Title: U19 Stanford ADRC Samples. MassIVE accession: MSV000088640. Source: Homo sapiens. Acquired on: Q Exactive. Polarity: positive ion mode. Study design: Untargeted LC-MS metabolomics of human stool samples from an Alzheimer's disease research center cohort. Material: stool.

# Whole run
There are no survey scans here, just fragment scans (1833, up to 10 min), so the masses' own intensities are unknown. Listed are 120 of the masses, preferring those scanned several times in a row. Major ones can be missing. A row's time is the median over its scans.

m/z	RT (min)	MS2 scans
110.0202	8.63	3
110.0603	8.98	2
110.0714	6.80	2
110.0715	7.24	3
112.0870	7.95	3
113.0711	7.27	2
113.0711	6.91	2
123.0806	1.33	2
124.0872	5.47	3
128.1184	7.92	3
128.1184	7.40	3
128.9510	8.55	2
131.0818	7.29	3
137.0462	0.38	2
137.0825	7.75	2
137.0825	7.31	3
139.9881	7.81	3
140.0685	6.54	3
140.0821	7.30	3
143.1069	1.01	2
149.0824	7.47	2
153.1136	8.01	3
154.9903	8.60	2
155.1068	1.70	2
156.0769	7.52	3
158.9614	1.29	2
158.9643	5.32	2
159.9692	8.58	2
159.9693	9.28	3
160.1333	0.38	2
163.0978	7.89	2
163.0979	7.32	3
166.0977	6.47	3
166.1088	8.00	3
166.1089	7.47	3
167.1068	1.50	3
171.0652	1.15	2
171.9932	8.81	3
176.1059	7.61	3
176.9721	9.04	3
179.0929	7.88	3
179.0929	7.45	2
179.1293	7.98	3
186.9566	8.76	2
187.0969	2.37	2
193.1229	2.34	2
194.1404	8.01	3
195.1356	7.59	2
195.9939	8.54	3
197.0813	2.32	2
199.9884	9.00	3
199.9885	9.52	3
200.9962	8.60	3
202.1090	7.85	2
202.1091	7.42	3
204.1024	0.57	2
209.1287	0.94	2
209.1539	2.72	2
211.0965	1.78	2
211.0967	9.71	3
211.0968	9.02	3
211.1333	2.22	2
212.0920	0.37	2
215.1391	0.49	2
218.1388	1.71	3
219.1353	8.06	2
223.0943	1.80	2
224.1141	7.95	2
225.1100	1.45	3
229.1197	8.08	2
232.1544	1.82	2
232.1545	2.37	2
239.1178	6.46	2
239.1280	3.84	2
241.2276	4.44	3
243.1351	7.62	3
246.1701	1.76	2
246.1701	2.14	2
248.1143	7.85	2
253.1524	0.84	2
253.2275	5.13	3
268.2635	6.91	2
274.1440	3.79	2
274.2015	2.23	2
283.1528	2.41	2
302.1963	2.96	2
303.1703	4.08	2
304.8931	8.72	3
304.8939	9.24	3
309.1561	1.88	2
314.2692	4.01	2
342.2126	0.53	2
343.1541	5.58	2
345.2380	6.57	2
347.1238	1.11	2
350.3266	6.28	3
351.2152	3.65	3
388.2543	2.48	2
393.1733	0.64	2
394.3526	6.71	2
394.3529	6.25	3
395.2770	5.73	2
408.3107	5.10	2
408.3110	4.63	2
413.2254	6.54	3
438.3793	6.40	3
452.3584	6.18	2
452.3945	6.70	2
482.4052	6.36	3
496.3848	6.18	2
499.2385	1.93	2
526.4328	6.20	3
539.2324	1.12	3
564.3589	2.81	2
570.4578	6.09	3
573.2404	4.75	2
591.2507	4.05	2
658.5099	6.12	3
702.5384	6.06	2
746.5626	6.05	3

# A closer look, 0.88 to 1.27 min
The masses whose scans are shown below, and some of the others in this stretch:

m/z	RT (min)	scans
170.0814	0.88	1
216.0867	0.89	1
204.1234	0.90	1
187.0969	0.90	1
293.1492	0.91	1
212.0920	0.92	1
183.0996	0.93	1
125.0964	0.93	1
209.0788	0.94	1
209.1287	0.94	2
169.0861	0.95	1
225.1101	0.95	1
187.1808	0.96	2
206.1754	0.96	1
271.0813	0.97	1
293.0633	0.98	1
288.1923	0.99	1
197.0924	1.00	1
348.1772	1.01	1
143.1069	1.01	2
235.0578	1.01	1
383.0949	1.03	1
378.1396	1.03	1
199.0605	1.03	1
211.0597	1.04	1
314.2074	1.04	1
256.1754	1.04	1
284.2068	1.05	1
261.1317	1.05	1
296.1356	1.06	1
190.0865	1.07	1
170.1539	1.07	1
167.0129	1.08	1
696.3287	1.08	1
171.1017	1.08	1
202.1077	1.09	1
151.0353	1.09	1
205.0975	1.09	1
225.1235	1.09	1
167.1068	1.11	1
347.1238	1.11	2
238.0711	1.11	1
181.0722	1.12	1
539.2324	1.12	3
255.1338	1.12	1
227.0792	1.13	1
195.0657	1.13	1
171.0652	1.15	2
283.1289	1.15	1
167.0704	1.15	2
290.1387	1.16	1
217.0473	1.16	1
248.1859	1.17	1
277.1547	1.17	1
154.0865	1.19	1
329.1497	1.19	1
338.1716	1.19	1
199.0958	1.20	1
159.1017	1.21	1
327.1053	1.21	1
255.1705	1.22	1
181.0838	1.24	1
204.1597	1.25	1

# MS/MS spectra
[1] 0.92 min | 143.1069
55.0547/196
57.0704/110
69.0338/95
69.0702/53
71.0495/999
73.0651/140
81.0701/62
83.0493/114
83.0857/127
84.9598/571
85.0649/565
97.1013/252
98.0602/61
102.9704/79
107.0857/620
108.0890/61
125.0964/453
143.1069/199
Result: Ion C8H15O2+, likely [M+H]+ of C8H14O2; structure open.
Peaks: 143.1069 = C8H15O2+ (precursor) | 125.0964 = C8H13O+ | 107.0857 = C8H11+ | 97.1013 = C7H13+ | 85.0649 = C5H9O+ | 83.0857 = C6H11+ | 83.0493 = C5H7O+ | 81.0701 = C6H9+ | 73.0651 = C4H9O+ | 71.0495 = C4H7O+ | 69.0702 = C5H9+ | 69.0338 = C4H5O+ | 57.0704 = C4H9+ | 55.0547 = C4H7+

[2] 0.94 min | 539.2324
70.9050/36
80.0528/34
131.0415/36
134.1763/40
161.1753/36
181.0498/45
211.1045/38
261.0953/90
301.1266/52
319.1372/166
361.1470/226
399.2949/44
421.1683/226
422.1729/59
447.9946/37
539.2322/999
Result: Best ion formula, uncertain: C21H40NaO14+.
Peaks: 539.2322 = C21H40NaO14+ (precursor) | 421.1683 = C16H30NaO11+ | 361.1470 = C14H26NaO9+ | 319.1372 = C12H24NaO8+ | 301.1266 = C12H22NaO7+ | 261.0953 = C9H18NaO7+ | 181.0498 = C9H9O4+

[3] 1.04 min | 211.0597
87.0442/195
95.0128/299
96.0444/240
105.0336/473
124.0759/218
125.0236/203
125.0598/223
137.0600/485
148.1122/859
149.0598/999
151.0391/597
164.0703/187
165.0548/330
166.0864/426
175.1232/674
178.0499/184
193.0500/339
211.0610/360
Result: Best ion formula, uncertain: C10H11O5+.
Peaks: 211.0610 = C10H11O5+ (precursor) | 193.0500 = C10H9O4+ | 165.0548 = C9H9O3+ | 151.0391 = C8H7O3+ | 149.0598 = C9H9O2+ | 137.0600 = C8H9O2+ | 125.0598 = C7H9O2+ | 125.0236 = C6H5O3+ | 105.0336 = C7H5O+ | 95.0128 = C5H3O2+ | 87.0442 = C4H7O2+

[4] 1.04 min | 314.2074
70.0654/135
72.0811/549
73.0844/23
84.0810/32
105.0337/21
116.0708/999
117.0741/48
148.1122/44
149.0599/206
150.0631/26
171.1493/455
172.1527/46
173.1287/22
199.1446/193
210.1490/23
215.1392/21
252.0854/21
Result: Tentatively Val-Val-Pro, CC(C)C(N)C(=O)NC(C(=O)N1CCCC1C(=O)O)C(C)C or a related isomer (C15H27N3O4, [M+H]+). Likely class: Carboxylic acids and derivatives.
Peaks: 199.1446 = C10H19N2O2+ | 171.1493 = C9H19N2O+ | 149.0599 = C9H9O2+ | 148.1122 = C10H14N+ | 116.0708 = C5H10NO2+ | 72.0811 = C4H10N+ | 70.0654 = C4H8N+

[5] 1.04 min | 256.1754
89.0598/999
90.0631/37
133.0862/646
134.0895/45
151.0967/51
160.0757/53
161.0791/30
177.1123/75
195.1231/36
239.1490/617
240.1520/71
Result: C10H22O6, seen as [M+NH4]+; assigned to pentaethylene glycol, OCCOCCOCCOCCOCCO. Likely class: Organooxygen compounds.
Peaks: 239.1490 = C10H23O6+ | 177.1123 = C8H17O4+ from *CCOCCOCCOCCO | 151.0967 = C6H15O4+ from *OCCOCCOCCO | 133.0862 = C6H13O3+ from *CCOCCOCCO | 89.0598 = C4H9O2+ from *CCOCCO
Candidates for C10H22O6 [M+NH4]+, with the chance of each: pentaethylene glycol, OCCOCCOCCOCCOCCO 91% | other 9%

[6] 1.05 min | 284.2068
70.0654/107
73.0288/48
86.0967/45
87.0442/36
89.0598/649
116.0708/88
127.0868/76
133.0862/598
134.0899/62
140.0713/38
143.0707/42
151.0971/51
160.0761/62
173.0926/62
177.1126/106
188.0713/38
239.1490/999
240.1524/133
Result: Tentatively 3,6,9,12,15-Pentaoxaheptadecan-1-ol, CCOCCOCCOCCOCCOCCO (C12H26O6, [M+NH4]+). Likely class: Organooxygen compounds.
Peaks: 239.1490 = C10H23O6+ | 151.0971 = C6H15O4+ | 143.0707 = C7H11O3+ | 133.0862 = C6H13O3+ | 89.0598 = C4H9O2+ | 73.0288 = C3H5O2+
Candidates for C12H26O6 [M+NH4]+, with the chance of each: 3,6,9,12,15-Pentaoxaheptadecan-1-ol, CCOCCOCCOCCOCCOCCO 52% | other 48%

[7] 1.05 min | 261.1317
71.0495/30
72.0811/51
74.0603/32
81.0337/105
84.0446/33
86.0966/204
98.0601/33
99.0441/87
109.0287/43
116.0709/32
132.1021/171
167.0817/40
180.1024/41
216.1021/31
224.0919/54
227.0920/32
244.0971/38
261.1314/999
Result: Appears at about the same time as scan 5, and the two masses fit one molecule, C10H22O6, as [M+NH4]+ there and [M+Na]+ here. Going by this scan only: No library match. No formula scored well. Fragments with one fitting formula: 167.0817 C8H11N2O2+, 132.1021 C6H14NO2+, 116.0709 C5H10NO2+, 99.0441 C5H7O2+, 98.0601 C5H8NO+, 86.0966 C5H12N+, 84.0446 C4H6NO+, 81.0337 C5H5O+, 74.0603 C3H8NO+, 72.0811 C4H10N+, 71.0495 C4H7O+.

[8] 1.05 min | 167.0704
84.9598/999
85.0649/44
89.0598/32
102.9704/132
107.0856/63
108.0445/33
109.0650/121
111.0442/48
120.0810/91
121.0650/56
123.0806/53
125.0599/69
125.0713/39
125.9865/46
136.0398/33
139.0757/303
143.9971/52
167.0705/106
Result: Ion C9H11O3+, likely [M+H]+ of C9H10O3; structure open. Much of the strong signal is not assigned to this ion.

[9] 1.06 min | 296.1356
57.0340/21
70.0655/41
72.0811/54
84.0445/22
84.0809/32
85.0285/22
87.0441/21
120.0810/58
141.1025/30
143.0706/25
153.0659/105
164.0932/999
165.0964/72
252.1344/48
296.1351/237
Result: Ion C12H18N5O4+, likely [M+H]+ of C12H17N5O4; structure open.
Peaks: 296.1351 = C12H18N5O4+ (precursor) | 164.0932 = C7H10N5+ | 153.0659 = C7H9N2O2+ | 120.0810 = C8H10N+ | 72.0811 = C4H10N+ | 70.0655 = C4H8N+
Candidates for C12H17N5O4 [M+H]+, with the chance of each: N6,N6-Dimethyladenosine, CN(C)c1ncnc2c1ncn2C1OC(CO)C(O)C1O 16% | n6-ethyladenosine, CCNc1ncnc2c1ncn2C1OC(CO)C(O)C1O 3% | other 81%

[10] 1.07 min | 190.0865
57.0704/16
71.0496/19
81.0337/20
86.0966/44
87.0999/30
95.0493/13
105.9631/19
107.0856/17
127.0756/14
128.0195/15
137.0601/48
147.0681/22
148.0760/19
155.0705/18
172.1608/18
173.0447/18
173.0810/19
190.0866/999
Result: Best ion formula, uncertain: C11H12NO2+.

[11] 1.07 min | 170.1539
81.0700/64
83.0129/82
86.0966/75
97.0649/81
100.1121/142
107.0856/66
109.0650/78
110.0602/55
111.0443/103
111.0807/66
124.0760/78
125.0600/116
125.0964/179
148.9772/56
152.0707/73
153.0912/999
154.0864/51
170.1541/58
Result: Ion C10H20NO+, likely [M+H]+ of C10H19NO; structure open. Much of the strong signal is not assigned to this ion.

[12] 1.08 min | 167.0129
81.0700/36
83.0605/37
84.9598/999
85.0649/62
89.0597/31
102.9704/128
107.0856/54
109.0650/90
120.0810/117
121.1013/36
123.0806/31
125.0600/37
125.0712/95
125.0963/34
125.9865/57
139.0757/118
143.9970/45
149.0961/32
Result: Probably not a sample metabolite as such: calcium adduct ion, CaC5H7N2O2+. A better scan would help confirm this.

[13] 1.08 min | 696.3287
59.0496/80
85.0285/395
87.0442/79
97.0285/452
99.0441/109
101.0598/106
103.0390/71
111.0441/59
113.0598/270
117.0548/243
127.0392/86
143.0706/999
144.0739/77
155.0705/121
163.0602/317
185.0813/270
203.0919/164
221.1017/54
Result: Ion C27H54NO19+, likely [M+NH4]+ of C27H50O19; structure open.
Peaks: 221.1017 = C9H17O6+ | 203.0919 = C9H15O5+ | 185.0813 = C9H13O4+ | 163.0602 = C6H11O5+ | 155.0705 = C8H11O3+ | 143.0706 = C7H11O3+ | 127.0392 = C6H7O3+ | 117.0548 = C5H9O3+ | 113.0598 = C6H9O2+ | 111.0441 = C6H7O2+ | 103.0390 = C4H7O3+ | 101.0598 = C5H9O2+ | 99.0441 = C5H7O2+ | 97.0285 = C5H5O2+ | 87.0442 = C4H7O2+ | 85.0285 = C4H5O2+ | 59.0496 = C3H7O+

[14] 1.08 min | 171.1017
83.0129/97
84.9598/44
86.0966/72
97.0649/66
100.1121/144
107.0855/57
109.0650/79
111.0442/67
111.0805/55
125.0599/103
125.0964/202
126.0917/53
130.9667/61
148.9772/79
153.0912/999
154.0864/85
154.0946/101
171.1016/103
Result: Composition C9H15O3+; not identified further.
Peaks: 171.1016 = C9H15O3+ (precursor) | 153.0912 = C9H13O2+ | 125.0964 = C8H13O+ | 125.0599 = C7H9O2+ | 111.0805 = C7H11O+ | 111.0442 = C6H7O2+ | 109.0650 = C7H9O+ | 107.0855 = C8H11+ | 97.0649 = C6H9O+ | 83.0129 = C4H3O2+

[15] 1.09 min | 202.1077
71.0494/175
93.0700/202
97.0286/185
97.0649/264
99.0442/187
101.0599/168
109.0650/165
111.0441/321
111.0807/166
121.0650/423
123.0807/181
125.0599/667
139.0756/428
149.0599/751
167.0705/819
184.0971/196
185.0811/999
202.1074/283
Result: Composition C9H16NO4+; not identified further.
Peaks: 202.1074 = C9H16NO4+ (precursor) | 185.0811 = C9H13O4+ | 184.0971 = C9H14NO3+ | 167.0705 = C9H11O3+ | 149.0599 = C9H9O2+ | 139.0756 = C8H11O2+ | 125.0599 = C7H9O2+ | 123.0807 = C8H11O+ | 121.0650 = C8H9O+ | 111.0807 = C7H11O+ | 111.0441 = C6H7O2+ | 109.0650 = C7H9O+ | 101.0599 = C5H9O2+ | 99.0442 = C5H7O2+ | 97.0649 = C6H9O+ | 97.0286 = C5H5O2+ | 93.0700 = C7H9+ | 71.0494 = C4H7O+

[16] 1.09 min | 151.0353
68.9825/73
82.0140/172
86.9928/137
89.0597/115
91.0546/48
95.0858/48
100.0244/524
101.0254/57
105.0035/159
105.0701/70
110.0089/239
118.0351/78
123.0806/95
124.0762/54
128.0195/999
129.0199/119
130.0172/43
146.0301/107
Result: Probably not a sample metabolite as such: magnesium adduct ion, MgC5H7N2O2+.

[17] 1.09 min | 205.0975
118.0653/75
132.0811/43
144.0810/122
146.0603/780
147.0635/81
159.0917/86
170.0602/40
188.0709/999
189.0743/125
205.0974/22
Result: Putatively Tryptophan (C11H12N2O2, [M+H]+): NC(Cc1c[nH]c2ccccc12)C(=O)O Alternative with the same formula: O=C(O)CNCc1c[nH]c2ccccc12. Belongs to Organoheterocyclic compounds > Indoles and derivatives.
Peaks: 205.0974 = C11H13N2O2+ (precursor) | 188.0709 = C11H10NO2+ | 170.0602 = C11H8NO+ | 159.0917 = C10H11N2+ | 146.0603 = C9H8NO+ | 144.0810 = C10H10N+ | 132.0811 = C9H10N+ | 118.0653 = C8H8N+

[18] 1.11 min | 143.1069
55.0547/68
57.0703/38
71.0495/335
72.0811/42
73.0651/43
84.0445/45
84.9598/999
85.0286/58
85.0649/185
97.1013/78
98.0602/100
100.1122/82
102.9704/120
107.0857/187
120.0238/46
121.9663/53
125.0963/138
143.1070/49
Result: Ion C8H15O2+, likely [M+H]+ of C8H14O2; structure open. Much of the strong signal is not assigned to this ion.

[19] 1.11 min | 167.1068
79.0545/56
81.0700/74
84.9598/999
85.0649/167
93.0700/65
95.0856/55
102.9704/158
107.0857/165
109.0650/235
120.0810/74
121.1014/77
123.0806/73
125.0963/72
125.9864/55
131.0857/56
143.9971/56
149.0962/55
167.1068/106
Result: Ion C10H15O2+, likely [M+H]+ of C10H14O2; structure open. Much of the strong signal is not assigned to this ion.

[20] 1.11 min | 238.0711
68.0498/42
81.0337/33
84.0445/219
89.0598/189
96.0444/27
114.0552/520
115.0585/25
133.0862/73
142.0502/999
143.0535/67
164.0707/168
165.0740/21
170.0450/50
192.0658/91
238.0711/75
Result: Composition C11H12NO5+; not identified further.
Peaks: 238.0711 = C11H12NO5+ (precursor) | 192.0658 = C10H10NO3+ | 170.0450 = C7H8NO4+ | 164.0707 = C9H10NO2+ | 142.0502 = C6H8NO3+ | 114.0552 = C5H8NO2+ | 84.0445 = C4H6NO+ | 68.0498 = C4H6N+

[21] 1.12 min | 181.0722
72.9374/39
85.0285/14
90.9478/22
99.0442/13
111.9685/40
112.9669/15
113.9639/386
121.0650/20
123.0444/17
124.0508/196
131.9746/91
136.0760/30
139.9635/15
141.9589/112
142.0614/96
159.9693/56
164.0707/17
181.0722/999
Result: Composition C7H9N4O2+; not identified further.

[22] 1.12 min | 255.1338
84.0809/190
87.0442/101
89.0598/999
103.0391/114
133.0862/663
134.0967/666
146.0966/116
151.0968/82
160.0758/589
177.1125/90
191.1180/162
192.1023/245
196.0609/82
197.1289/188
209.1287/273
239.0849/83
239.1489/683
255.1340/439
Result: Ion C12H19N2O4+, likely [M+H]+ of C12H18N2O4; structure open.
Peaks: 255.1340 = C12H19N2O4+ (precursor) | 209.1287 = C11H17N2O2+ | 197.1289 = C10H17N2O2+ | 196.0609 = C9H10NO4+ | 192.1023 = C11H14NO2+ | 191.1180 = C11H15N2O+ | 177.1125 = C8H17O4+ | 160.0758 = C10H10NO+ | 151.0968 = C6H15O4+ | 146.0966 = C10H12N+ | 134.0967 = C9H12N+ | 133.0862 = C6H13O3+ | 103.0391 = C4H7O3+ | 89.0598 = C4H9O2+ | 87.0442 = C4H7O2+ | 84.0809 = C5H10N+

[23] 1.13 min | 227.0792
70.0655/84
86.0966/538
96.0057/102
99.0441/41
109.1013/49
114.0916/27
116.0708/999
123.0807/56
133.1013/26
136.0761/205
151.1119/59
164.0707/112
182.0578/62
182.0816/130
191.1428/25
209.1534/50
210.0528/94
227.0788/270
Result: Appears at about the same time as scan 17, and the two masses fit one molecule, C11H12N2O2, as [M+H]+ there and [M+Na]+ here. Tentatively Tryptophan, NC(Cc1c[nH]c2ccccc12)C(=O)O (C11H12N2O2, [M+Na]+).
Peaks: 227.0788 = C11H12N2NaO2+ (precursor) | 210.0528 = C11H9NNaO2+ | 182.0816 = C10H11N2Na+• | 182.0578 = C10H9NNaO+ | 164.0707 = C9H10NO2+ | 136.0761 = C8H10NO+ | 123.0807 = C8H11O+ | 116.0708 = C5H10NO2+ | 99.0441 = C5H7O2+ | 96.0057 = C2H3NNaO2+ | 70.0655 = C4H8N+
Candidates for C11H12N2O2 [M+Na]+, with the chance of each: Tryptophan, NC(Cc1c[nH]c2ccccc12)C(=O)O 56% | other 44%

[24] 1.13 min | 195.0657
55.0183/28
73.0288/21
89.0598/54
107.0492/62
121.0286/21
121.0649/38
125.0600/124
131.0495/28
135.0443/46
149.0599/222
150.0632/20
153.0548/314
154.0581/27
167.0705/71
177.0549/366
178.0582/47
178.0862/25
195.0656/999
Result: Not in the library, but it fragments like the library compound (O=C1CCc2ccc(O)cc2O1) offset by +30.0106 = +CH2O. Ion C10H11O4+, neutral C10H10O4. The formula is firmer than the structure.
Peaks: 195.0656 = C10H11O4+ (precursor) | 177.0549 = C10H9O3+ | 167.0705 = C9H11O3+ | 153.0548 = C8H9O3+ | 149.0599 = C9H9O2+ | 131.0495 = C9H7O+ | 125.0600 = C7H9O2+ | 121.0649 = C8H9O+

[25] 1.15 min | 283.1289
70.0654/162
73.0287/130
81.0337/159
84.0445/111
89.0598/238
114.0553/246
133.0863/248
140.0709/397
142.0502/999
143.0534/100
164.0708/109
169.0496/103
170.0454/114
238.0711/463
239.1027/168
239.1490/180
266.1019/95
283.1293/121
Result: Composition C13H19N2O5+; not identified further.
Peaks: 283.1293 = C13H19N2O5+ (precursor) | 266.1019 = C13H16NO5+ | 239.1027 = C11H15N2O4+ | 238.0711 = C11H12NO5+ | 170.0454 = C7H8NO4+ | 169.0496 = C8H9O4+ | 164.0708 = C9H10NO2+ | 142.0502 = C6H8NO3+ | 140.0709 = C7H10NO2+ | 133.0863 = C6H13O3+ | 114.0553 = C5H8NO2+ | 89.0598 = C4H9O2+ | 84.0445 = C4H6NO+ | 81.0337 = C5H5O+ | 73.0287 = C3H5O2+ | 70.0654 = C4H8N+

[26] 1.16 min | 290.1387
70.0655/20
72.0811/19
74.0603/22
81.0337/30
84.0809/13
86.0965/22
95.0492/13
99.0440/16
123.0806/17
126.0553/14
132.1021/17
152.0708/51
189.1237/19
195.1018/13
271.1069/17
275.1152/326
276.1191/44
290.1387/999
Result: Ion C16H20NO4+, likely [M+H]+ of C16H19NO4; structure open.
Peaks: 290.1387 = C16H20NO4+ (precursor) | 275.1152 = C15H17NO4+• | 152.0708 = C8H10NO2+ | 132.1021 = C6H14NO2+ | 126.0553 = C6H8NO2+ | 123.0806 = C8H11O+ | 99.0440 = C5H7O2+ | 95.0492 = C6H7O+ | 86.0965 = C5H12N+ | 81.0337 = C5H5O+ | 74.0603 = C3H8NO+ | 72.0811 = C4H10N+ | 70.0655 = C4H8N+

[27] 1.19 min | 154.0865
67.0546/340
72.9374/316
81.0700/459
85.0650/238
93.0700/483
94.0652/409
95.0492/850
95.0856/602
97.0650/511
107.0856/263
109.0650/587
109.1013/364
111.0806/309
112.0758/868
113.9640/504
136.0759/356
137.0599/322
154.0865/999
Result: Composition C8H12NO2+; not identified further.
Peaks: 154.0865 = C8H12NO2+ (precursor) | 137.0599 = C8H9O2+ | 136.0759 = C8H10NO+ | 112.0758 = C6H10NO+ | 111.0806 = C7H11O+ | 109.0650 = C7H9O+ | 97.0650 = C6H9O+ | 95.0856 = C7H11+ | 95.0492 = C6H7O+ | 94.0652 = C6H8N+ | 93.0700 = C7H9+ | 85.0650 = C5H9O+ | 81.0700 = C6H9+ | 67.0546 = C5H7+

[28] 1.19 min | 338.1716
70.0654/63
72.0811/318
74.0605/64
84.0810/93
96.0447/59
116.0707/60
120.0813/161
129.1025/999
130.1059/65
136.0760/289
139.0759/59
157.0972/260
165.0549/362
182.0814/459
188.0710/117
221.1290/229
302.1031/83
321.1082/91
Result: Ion C16H24N3O5+, likely [M+H]+ of C16H23N3O5; structure open.
Peaks: 221.1290 = C12H17N2O2+ | 188.0710 = C11H10NO2+ | 182.0814 = C9H12NO3+ | 165.0549 = C9H9O3+ | 157.0972 = C7H13N2O2+ | 139.0759 = C8H11O2+ | 136.0760 = C8H10NO+ | 129.1025 = C6H13N2O+ | 120.0813 = C8H10N+ | 116.0707 = C5H10NO2+ | 96.0447 = C5H6NO+ | 84.0810 = C5H10N+ | 74.0605 = C3H8NO+ | 72.0811 = C4H10N+ | 70.0654 = C4H8N+
Candidates for C16H23N3O5 [M+H]+, with the chance of each: Gly-Val-Tyr, CC(C)C(NC(=O)CN)C(=O)NC(Cc1ccc(O)cc1)C(=O)O 19% | Val-Gly-Tyr, CC(C)C(N)C(=O)NCC(=O)NC(Cc1ccc(O)cc1)C(=O)O 4% | other 77%

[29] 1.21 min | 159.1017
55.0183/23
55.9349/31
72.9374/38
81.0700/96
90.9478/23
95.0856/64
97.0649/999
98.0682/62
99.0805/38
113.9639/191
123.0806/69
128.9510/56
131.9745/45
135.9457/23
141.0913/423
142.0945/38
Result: Ion C8H15O3+, likely [M+H]+ of C8H14O3; structure open.
Peaks: 141.0913 = C8H13O2+ | 123.0806 = C8H11O+ | 97.0649 = C6H9O+ | 95.0856 = C7H11+ | 81.0700 = C6H9+

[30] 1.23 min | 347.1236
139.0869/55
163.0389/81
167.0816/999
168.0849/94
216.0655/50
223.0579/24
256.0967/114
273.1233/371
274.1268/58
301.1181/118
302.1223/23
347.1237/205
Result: Ion C17H19N2O6+, likely [M+H]+ of C17H18N2O6; structure open.
Peaks: 347.1237 = C17H19N2O6+ (precursor) | 301.1181 = C16H17N2O4+ | 273.1233 = C15H17N2O3+ | 256.0967 = C15H14NO3+ | 216.0655 = C12H10NO3+ | 167.0816 = C8H11N2O2+ | 163.0389 = C9H7O3+ | 139.0869 = C7H11N2O+

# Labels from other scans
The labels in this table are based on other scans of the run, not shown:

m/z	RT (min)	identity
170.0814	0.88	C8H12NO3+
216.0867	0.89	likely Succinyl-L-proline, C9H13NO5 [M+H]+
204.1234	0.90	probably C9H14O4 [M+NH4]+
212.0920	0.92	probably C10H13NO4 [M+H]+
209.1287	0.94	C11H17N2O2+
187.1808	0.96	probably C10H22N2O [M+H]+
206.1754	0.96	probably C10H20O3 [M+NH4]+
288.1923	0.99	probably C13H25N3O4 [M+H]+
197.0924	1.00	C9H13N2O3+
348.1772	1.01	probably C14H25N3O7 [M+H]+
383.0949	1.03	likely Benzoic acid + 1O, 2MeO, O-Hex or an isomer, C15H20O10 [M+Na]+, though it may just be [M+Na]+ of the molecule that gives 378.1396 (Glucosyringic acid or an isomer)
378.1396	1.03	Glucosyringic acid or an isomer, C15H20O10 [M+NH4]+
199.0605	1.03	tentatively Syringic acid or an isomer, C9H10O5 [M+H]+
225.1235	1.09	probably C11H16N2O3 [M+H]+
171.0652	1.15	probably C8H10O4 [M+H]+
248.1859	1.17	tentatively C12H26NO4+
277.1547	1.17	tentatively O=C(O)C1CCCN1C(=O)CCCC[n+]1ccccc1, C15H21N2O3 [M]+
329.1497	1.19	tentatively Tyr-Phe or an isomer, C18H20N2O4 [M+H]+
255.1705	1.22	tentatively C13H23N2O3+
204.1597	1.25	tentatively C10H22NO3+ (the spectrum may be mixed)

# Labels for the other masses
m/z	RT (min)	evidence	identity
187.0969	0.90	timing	probably [M+H]+ of the molecule that gives 204.1234 (C9H14O4)
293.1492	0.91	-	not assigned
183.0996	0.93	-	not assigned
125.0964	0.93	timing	probably [M+H-H2O]+ of the molecule that gives 143.1069 (C8H14O2)
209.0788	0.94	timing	probably [M+Na]+ of the molecule that gives 204.1234 (C9H14O4)
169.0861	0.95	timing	probably [M+H-H2O]+ of the molecule that gives 204.1234 (C9H14O4)
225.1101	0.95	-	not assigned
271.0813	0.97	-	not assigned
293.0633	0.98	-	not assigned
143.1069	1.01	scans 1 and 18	probably C8H14O2 [M+H]+
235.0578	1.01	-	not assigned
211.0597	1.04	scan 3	tentatively C10H11O5+
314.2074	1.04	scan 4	tentatively Val-Val-Pro or an isomer, C15H27N3O4 [M+H]+
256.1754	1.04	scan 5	pentaethylene glycol, C10H22O6 [M+NH4]+, usually a lab contaminant
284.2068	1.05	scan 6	tentatively 3,6,9,12,15-Pentaoxaheptadecan-1-ol, C12H26O6 [M+NH4]+, usually a lab contaminant
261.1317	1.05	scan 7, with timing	probably [M+Na]+ of the molecule that gives 256.1754 (pentaethylene glycol), usually a lab contaminant
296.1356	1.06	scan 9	probably C12H17N5O4 [M+H]+
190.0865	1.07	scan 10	tentatively C11H12NO2+
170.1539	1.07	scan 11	probably C10H19NO [M+H]+ (the spectrum may be mixed)
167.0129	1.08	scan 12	probably a calcium adduct ion
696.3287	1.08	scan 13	probably C27H50O19 [M+NH4]+
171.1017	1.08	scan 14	C9H15O3+
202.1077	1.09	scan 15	C9H16NO4+
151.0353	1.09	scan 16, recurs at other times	probably a magnesium adduct ion (perhaps background, or a peak's tail)
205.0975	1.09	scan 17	putatively Tryptophan or an isomer, C11H12N2O2 [M+H]+
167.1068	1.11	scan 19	probably C10H14O2 [M+H]+ (the spectrum may be mixed)
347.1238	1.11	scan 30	probably C17H18N2O6 [M+H]+
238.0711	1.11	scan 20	C11H12NO5+
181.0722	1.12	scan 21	probably C7H9N4O2+
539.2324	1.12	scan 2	tentatively C21H40NaO14+
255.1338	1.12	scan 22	probably C12H18N2O4 [M+H]+
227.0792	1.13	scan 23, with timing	probably [M+Na]+ of the molecule that gives 205.0975 (putatively Tryptophan or an isomer)
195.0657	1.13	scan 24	C10H11O4+
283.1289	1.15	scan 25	C13H19N2O5+
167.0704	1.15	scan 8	probably C9H10O3 [M+H]+ (the spectrum may be mixed)
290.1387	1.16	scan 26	probably C16H19NO4 [M+H]+
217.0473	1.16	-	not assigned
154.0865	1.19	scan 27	C8H12NO2+
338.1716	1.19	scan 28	probably C16H23N3O5 [M+H]+
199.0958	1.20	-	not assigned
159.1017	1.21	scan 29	probably C8H14O3 [M+H]+
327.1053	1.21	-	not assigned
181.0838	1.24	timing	probably [M+Na]+ of the molecule that gives 159.1017 (C8H14O3)

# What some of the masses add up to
- At 0.90 min, 4 masses probably come from one molecule, C9H14O4: 204.1234 [M+NH4]+, 187.0969 [M+H]+, 209.0788 [M+Na]+ and 169.0861 [M+H-H2O]+.
- At 1.01 min, 2 masses probably come from one molecule, C8H14O2: 143.1069 [M+H]+ and 125.0964 [M+H-H2O]+.
- At 1.04 min, 2 masses probably come from one molecule, pentaethylene glycol (C10H22O6), usually a lab contaminant: 256.1754 [M+NH4]+ and 261.1317 [M+Na]+.
- At 1.09 min, 2 masses probably come from one molecule, putatively Tryptophan or an isomer (C11H12N2O2): 205.0975 [M+H]+ and 227.0792 [M+Na]+.
- At 1.21 min, 2 masses probably come from one molecule, C8H14O3: 159.1017 [M+H]+ and 181.0838 [M+Na]+.